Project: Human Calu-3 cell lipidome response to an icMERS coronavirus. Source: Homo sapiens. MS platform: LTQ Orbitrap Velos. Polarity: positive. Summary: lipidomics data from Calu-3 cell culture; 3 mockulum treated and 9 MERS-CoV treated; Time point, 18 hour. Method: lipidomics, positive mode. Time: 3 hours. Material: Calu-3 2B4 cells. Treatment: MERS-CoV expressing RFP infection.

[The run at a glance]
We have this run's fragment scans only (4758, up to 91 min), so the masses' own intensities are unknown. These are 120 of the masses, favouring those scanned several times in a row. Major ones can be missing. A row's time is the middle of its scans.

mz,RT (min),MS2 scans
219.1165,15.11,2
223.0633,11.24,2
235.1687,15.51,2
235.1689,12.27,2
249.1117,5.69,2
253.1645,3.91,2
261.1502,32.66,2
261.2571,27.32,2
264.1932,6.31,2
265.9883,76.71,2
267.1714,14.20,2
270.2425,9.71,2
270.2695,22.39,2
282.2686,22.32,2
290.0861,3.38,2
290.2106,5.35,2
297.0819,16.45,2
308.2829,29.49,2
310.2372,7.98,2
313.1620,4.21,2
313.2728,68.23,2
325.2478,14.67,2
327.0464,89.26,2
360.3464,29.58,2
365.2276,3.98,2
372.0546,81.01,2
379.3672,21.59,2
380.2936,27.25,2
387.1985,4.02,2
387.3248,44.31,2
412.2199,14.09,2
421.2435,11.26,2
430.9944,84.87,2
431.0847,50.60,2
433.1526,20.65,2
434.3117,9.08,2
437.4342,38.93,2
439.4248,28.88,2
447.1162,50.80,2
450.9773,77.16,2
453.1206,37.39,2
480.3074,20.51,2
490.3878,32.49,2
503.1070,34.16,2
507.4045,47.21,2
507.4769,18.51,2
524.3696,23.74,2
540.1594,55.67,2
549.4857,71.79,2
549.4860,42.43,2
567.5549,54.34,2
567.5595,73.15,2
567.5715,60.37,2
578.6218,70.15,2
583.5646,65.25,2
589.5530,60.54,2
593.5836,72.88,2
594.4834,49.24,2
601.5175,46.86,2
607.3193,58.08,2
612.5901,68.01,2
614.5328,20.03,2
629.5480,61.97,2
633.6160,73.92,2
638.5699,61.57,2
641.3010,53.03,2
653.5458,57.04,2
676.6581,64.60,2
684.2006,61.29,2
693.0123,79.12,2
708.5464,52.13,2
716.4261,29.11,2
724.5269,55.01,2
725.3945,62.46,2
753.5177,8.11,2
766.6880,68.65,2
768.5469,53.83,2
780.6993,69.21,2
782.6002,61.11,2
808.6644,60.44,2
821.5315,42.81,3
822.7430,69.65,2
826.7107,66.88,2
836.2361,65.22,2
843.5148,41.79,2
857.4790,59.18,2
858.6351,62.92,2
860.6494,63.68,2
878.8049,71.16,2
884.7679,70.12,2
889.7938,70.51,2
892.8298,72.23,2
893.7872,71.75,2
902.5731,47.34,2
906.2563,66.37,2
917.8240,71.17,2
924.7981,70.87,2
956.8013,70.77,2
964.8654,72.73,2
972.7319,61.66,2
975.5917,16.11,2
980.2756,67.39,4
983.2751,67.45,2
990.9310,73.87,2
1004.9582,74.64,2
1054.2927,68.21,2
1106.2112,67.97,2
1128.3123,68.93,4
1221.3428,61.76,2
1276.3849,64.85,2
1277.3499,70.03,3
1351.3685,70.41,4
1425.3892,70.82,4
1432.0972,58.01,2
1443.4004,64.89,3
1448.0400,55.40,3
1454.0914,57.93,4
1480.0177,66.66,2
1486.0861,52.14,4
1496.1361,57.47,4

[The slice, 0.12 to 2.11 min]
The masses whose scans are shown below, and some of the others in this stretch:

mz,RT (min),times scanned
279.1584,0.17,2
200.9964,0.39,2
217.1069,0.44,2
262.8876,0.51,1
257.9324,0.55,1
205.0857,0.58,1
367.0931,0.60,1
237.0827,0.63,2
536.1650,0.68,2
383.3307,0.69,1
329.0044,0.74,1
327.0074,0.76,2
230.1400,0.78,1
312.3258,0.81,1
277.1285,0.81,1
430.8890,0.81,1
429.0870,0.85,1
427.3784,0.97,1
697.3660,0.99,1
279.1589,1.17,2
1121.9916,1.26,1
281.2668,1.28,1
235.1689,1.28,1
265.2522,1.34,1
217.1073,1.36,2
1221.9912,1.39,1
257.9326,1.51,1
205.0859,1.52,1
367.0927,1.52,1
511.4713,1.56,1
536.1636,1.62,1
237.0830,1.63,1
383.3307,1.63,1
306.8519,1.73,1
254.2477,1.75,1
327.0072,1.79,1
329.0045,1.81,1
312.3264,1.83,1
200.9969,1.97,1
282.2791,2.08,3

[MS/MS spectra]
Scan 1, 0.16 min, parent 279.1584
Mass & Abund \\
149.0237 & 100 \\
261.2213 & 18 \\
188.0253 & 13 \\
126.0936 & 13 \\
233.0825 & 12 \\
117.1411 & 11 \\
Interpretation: Ion C16H23O4+, likely [M+H]+ of C16H22O4; structure open. Confidence 0.85. Class: Benzene and substituted derivatives.
Structure candidates for C16H22O4 [M+H]+, most likely first: Diisobutyl phthalate, CC(C)COC(=O)c1ccccc1C(=O)OCC(C)C (0.24); Octyl hydrogen phthalate, CCCCCCCCOC(=O)c1ccccc1C(=O)O (0.07); Dibutyl phthalate, CCCCOC(=O)c1ccccc1C(=O)OCCCC (0.06); 2-Methyl butyl propyl phthalate, CCCOC(=O)c1ccccc1C(=O)OCC(C)CC (0.03); other (0.60)
Peaks: 149.0237: C8H5O3+

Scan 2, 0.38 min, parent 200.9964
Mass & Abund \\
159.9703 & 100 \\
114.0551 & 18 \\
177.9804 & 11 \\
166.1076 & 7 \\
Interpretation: Likely inorganic or metal-containing ion. A better scan would help confirm this. Confidence 0.78.

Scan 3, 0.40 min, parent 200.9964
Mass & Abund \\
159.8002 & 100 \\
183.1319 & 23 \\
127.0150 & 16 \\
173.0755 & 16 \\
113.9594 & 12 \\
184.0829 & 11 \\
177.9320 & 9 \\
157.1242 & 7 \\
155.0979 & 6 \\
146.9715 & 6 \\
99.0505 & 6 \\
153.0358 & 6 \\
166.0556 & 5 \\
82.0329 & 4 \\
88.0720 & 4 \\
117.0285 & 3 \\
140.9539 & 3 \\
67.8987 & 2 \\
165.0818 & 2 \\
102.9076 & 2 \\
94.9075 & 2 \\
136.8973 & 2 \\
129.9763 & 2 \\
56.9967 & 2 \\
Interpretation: Likely inorganic or metal-containing ion. A better scan would help confirm this. Confidence 0.78.

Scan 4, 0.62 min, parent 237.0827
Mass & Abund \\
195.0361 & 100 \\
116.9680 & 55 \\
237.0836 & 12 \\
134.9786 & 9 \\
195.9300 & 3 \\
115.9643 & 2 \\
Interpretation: Likely inorganic or metal-containing ion. Confidence 0.93.

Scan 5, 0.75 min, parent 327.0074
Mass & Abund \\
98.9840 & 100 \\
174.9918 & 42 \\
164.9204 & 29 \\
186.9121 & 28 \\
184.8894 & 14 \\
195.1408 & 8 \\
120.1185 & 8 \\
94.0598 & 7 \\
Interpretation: Ion formula probably C9H19Cl3O4P+. Confidence 0.57. Class: Organic phosphoric acids and derivatives.
Structure candidates for C9H18Cl3O4P [M+H]+, most likely first: Tris(1-chloro-2-propyl)phosphate, CC(CCl)OP(=O)(OC(C)CCl)OC(C)CCl (0.20); other (0.80)

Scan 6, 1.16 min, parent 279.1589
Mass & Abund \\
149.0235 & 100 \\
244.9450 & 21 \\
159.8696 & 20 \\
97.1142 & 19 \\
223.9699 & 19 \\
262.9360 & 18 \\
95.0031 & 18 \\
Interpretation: Ion C16H23O4+, likely [M+H]+ of C16H22O4; structure open.

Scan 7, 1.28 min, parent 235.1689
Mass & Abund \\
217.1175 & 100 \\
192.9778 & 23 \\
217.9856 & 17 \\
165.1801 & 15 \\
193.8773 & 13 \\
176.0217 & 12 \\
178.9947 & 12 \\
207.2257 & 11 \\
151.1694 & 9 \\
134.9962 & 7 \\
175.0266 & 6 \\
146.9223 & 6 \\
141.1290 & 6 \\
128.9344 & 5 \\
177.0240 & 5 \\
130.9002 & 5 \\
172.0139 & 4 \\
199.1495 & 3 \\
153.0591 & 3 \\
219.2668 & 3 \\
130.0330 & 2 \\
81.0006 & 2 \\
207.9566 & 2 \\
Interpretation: Ion formula probably C15H23O2+. A better scan would help confirm this. Some main peaks are unassigned, so the spectrum may be mixed.

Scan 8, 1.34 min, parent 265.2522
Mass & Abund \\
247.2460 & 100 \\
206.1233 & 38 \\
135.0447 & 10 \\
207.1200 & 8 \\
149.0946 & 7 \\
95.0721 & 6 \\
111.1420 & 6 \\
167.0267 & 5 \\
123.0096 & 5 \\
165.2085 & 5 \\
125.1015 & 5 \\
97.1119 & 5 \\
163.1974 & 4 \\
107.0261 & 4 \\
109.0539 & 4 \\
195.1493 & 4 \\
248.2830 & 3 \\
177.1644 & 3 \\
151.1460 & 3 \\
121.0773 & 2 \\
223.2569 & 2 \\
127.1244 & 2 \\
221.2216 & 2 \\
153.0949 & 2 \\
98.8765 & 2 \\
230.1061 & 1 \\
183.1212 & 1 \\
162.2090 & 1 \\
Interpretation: Ion formula probably C18H33O+. A better scan would help confirm this. Some main peaks are unassigned, so the spectrum may be mixed.

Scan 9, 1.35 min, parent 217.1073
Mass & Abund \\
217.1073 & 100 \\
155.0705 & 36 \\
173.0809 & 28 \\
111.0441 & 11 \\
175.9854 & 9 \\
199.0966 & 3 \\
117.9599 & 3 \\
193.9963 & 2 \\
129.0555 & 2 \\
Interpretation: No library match. Formula candidates: C10H17O5+, score 0.63. The first would be C10H16O5 as [M+H]+. If C10H17O5+: assigned product ions: 199.0966 C10H15O4+, 173.0809 C8H13O4+, 155.0705 C8H11O3+, 129.0555 C6H9O3+, 111.0441 C6H7O2+.

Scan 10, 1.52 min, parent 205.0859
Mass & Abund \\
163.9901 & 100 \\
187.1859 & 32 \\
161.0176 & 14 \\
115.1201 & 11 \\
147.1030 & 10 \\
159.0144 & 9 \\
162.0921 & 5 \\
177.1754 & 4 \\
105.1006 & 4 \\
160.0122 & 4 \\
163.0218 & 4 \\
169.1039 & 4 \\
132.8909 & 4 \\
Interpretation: Likely inorganic or metal-containing ion. A better scan would help confirm this. Confidence 0.78.

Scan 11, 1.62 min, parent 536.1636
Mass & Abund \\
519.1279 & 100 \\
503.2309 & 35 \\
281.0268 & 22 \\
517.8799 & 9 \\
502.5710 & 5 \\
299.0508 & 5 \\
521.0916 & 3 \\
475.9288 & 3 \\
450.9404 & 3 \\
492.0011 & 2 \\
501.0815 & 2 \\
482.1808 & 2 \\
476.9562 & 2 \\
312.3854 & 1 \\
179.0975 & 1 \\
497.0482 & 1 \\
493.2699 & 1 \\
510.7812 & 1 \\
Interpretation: Likely siloxane background ion. A better scan would help confirm this. Confidence 0.93.

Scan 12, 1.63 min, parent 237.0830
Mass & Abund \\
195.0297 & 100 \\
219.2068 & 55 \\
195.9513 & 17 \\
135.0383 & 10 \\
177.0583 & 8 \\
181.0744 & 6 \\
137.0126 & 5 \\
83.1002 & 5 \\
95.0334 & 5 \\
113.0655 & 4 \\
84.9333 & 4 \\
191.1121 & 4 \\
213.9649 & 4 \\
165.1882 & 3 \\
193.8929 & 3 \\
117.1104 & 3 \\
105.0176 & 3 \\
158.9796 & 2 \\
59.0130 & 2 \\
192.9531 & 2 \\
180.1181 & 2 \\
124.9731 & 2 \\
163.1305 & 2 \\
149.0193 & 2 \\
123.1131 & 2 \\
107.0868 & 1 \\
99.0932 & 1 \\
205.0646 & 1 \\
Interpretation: Likely inorganic or metal-containing ion. A better scan would help confirm this. Confidence 0.91.

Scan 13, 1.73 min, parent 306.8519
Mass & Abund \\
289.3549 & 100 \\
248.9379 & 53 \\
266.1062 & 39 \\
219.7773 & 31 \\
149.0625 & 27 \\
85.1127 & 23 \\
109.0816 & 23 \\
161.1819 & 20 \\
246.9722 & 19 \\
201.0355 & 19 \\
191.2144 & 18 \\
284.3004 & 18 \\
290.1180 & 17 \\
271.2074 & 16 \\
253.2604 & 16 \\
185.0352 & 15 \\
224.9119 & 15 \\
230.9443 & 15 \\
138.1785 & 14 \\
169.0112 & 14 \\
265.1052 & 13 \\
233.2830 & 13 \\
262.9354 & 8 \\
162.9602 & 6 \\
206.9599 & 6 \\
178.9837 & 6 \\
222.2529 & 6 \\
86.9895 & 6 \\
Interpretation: Likely inorganic or metal-containing ion. A better scan would help confirm this. Confidence 0.78.

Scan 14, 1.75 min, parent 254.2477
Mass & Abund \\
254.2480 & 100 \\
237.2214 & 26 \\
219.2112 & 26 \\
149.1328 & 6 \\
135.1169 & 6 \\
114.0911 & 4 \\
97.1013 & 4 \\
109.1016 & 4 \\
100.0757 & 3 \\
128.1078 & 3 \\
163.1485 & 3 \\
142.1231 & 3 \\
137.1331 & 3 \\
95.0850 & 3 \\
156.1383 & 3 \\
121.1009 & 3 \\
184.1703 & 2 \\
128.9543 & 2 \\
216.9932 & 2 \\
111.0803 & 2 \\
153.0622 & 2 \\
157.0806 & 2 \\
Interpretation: Ion C16H32NO+, likely [M+H]+ of C16H31NO; structure open. Confidence 0.89. Class: Fatty Acyls.
Peaks: 95.0850: C7H11+; 97.1013: C7H13+; 100.0757: C5H10NO+; 109.1016: C8H13+; 111.0803: C7H11O+; 114.0911: C6H12NO+; 121.1009: C9H13+; 128.1078: C7H14NO+; 135.1169: C10H15+; 137.1331: C10H17+; 142.1231: C8H16NO+; 156.1383: C9H18NO+ (C7H14 lost); 184.1703: C11H22NO+ (C5H10 lost); 219.2112: C16H27+ (H2O + NH3 lost); 237.2214: C16H29O+ (NH3 lost); 254.2480: C16H32NO+ precursor

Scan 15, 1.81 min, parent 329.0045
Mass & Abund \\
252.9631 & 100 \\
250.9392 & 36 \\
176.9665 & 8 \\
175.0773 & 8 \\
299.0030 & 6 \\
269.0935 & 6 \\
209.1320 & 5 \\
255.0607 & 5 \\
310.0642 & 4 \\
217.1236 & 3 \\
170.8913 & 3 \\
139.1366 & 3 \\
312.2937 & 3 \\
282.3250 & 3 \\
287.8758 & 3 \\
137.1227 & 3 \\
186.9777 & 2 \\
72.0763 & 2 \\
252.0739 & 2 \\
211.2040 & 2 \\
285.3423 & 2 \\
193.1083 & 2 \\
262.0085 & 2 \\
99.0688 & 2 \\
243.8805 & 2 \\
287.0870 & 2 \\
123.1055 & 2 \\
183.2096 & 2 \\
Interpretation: Likely inorganic or metal-containing ion. A better scan would help confirm this. Confidence 0.78.

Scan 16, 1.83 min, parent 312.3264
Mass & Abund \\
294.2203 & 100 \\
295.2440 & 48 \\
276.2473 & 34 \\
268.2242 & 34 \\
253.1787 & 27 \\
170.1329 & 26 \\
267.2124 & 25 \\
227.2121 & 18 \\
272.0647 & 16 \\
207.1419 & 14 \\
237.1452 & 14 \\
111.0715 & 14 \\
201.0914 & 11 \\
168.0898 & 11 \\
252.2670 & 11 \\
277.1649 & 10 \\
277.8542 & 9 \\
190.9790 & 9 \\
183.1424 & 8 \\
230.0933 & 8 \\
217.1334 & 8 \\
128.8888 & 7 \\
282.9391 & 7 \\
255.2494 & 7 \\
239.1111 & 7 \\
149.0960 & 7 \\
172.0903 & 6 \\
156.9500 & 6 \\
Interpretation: Ion formula probably C20H42NO+. A better scan would help confirm this. Some main peaks are unassigned, so the spectrum may be mixed.

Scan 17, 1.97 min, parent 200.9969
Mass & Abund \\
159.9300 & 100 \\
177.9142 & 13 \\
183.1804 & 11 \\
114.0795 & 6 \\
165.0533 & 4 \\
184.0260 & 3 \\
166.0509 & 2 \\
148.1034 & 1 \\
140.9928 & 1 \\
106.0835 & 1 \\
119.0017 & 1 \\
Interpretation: Likely inorganic or metal-containing ion. A better scan would help confirm this. Confidence 0.73.

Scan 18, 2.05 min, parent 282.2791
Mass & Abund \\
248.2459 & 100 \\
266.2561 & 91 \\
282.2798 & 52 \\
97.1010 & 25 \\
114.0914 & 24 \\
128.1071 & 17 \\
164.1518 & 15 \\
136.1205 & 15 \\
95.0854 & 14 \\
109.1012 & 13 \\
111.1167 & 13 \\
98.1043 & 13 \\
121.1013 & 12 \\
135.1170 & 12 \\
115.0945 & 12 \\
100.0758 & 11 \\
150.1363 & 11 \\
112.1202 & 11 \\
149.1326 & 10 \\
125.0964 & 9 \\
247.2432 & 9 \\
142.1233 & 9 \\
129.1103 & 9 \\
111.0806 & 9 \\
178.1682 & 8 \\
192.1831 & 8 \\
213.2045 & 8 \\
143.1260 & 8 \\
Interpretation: Ion formula C18H36NO+; adduct and structure open. Some main peaks are unassigned, so the spectrum may be mixed.

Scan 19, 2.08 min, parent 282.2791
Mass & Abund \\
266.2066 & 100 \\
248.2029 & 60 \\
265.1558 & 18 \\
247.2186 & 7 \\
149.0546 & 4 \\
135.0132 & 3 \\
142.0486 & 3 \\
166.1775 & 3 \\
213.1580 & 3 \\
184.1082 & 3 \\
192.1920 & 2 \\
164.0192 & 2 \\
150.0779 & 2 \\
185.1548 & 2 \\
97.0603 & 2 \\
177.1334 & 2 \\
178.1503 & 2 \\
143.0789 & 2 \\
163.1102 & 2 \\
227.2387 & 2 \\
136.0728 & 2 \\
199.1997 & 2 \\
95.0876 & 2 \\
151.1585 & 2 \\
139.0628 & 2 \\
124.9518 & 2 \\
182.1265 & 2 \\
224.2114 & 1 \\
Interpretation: Ion formula probably C18H36NO+. A better scan would help confirm this. Some main peaks are unassigned, so the spectrum may be mixed.

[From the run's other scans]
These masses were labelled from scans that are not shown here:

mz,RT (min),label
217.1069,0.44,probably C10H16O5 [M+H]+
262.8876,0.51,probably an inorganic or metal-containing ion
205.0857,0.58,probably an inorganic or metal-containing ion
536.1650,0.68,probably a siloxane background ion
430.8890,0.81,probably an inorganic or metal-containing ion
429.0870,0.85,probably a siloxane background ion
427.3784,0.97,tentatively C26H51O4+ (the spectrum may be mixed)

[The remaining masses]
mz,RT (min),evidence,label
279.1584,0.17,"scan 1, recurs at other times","probably C16H22O4 [M+H]+ (perhaps background, or a peak's tail)"
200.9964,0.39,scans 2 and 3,probably an inorganic or metal-containing ion
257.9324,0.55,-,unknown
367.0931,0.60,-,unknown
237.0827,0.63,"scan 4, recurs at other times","probably an inorganic or metal-containing ion (perhaps background, or a peak's tail)"
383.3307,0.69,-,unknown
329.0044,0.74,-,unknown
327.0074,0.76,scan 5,tentatively C9H19Cl3O4P+
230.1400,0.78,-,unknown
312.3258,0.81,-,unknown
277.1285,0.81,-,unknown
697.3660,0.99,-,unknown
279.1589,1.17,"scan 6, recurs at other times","probably C16H22O4 [M+H]+ (perhaps background, or a peak's tail)"
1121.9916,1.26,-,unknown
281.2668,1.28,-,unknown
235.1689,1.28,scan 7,tentatively C15H23O2+ (the spectrum may be mixed)
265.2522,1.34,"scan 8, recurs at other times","tentatively C18H33O+ (the spectrum may be mixed) (perhaps background, or a peak's tail)"
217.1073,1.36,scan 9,unknown
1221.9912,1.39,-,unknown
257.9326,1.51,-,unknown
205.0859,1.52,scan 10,probably an inorganic or metal-containing ion
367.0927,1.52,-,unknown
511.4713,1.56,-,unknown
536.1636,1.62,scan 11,probably a siloxane background ion
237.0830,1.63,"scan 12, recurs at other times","probably an inorganic or metal-containing ion (perhaps background, or a peak's tail)"
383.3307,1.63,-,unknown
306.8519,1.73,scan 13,probably an inorganic or metal-containing ion
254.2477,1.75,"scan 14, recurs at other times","probably C16H31NO [M+H]+ (perhaps background, or a peak's tail)"
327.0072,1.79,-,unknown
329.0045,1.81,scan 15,probably an inorganic or metal-containing ion
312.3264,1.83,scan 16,tentatively C20H42NO+ (the spectrum may be mixed)
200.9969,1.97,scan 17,probably an inorganic or metal-containing ion
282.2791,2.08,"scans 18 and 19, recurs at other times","probably C18H36NO+ (the spectrum may be mixed) (perhaps background, or a peak's tail)"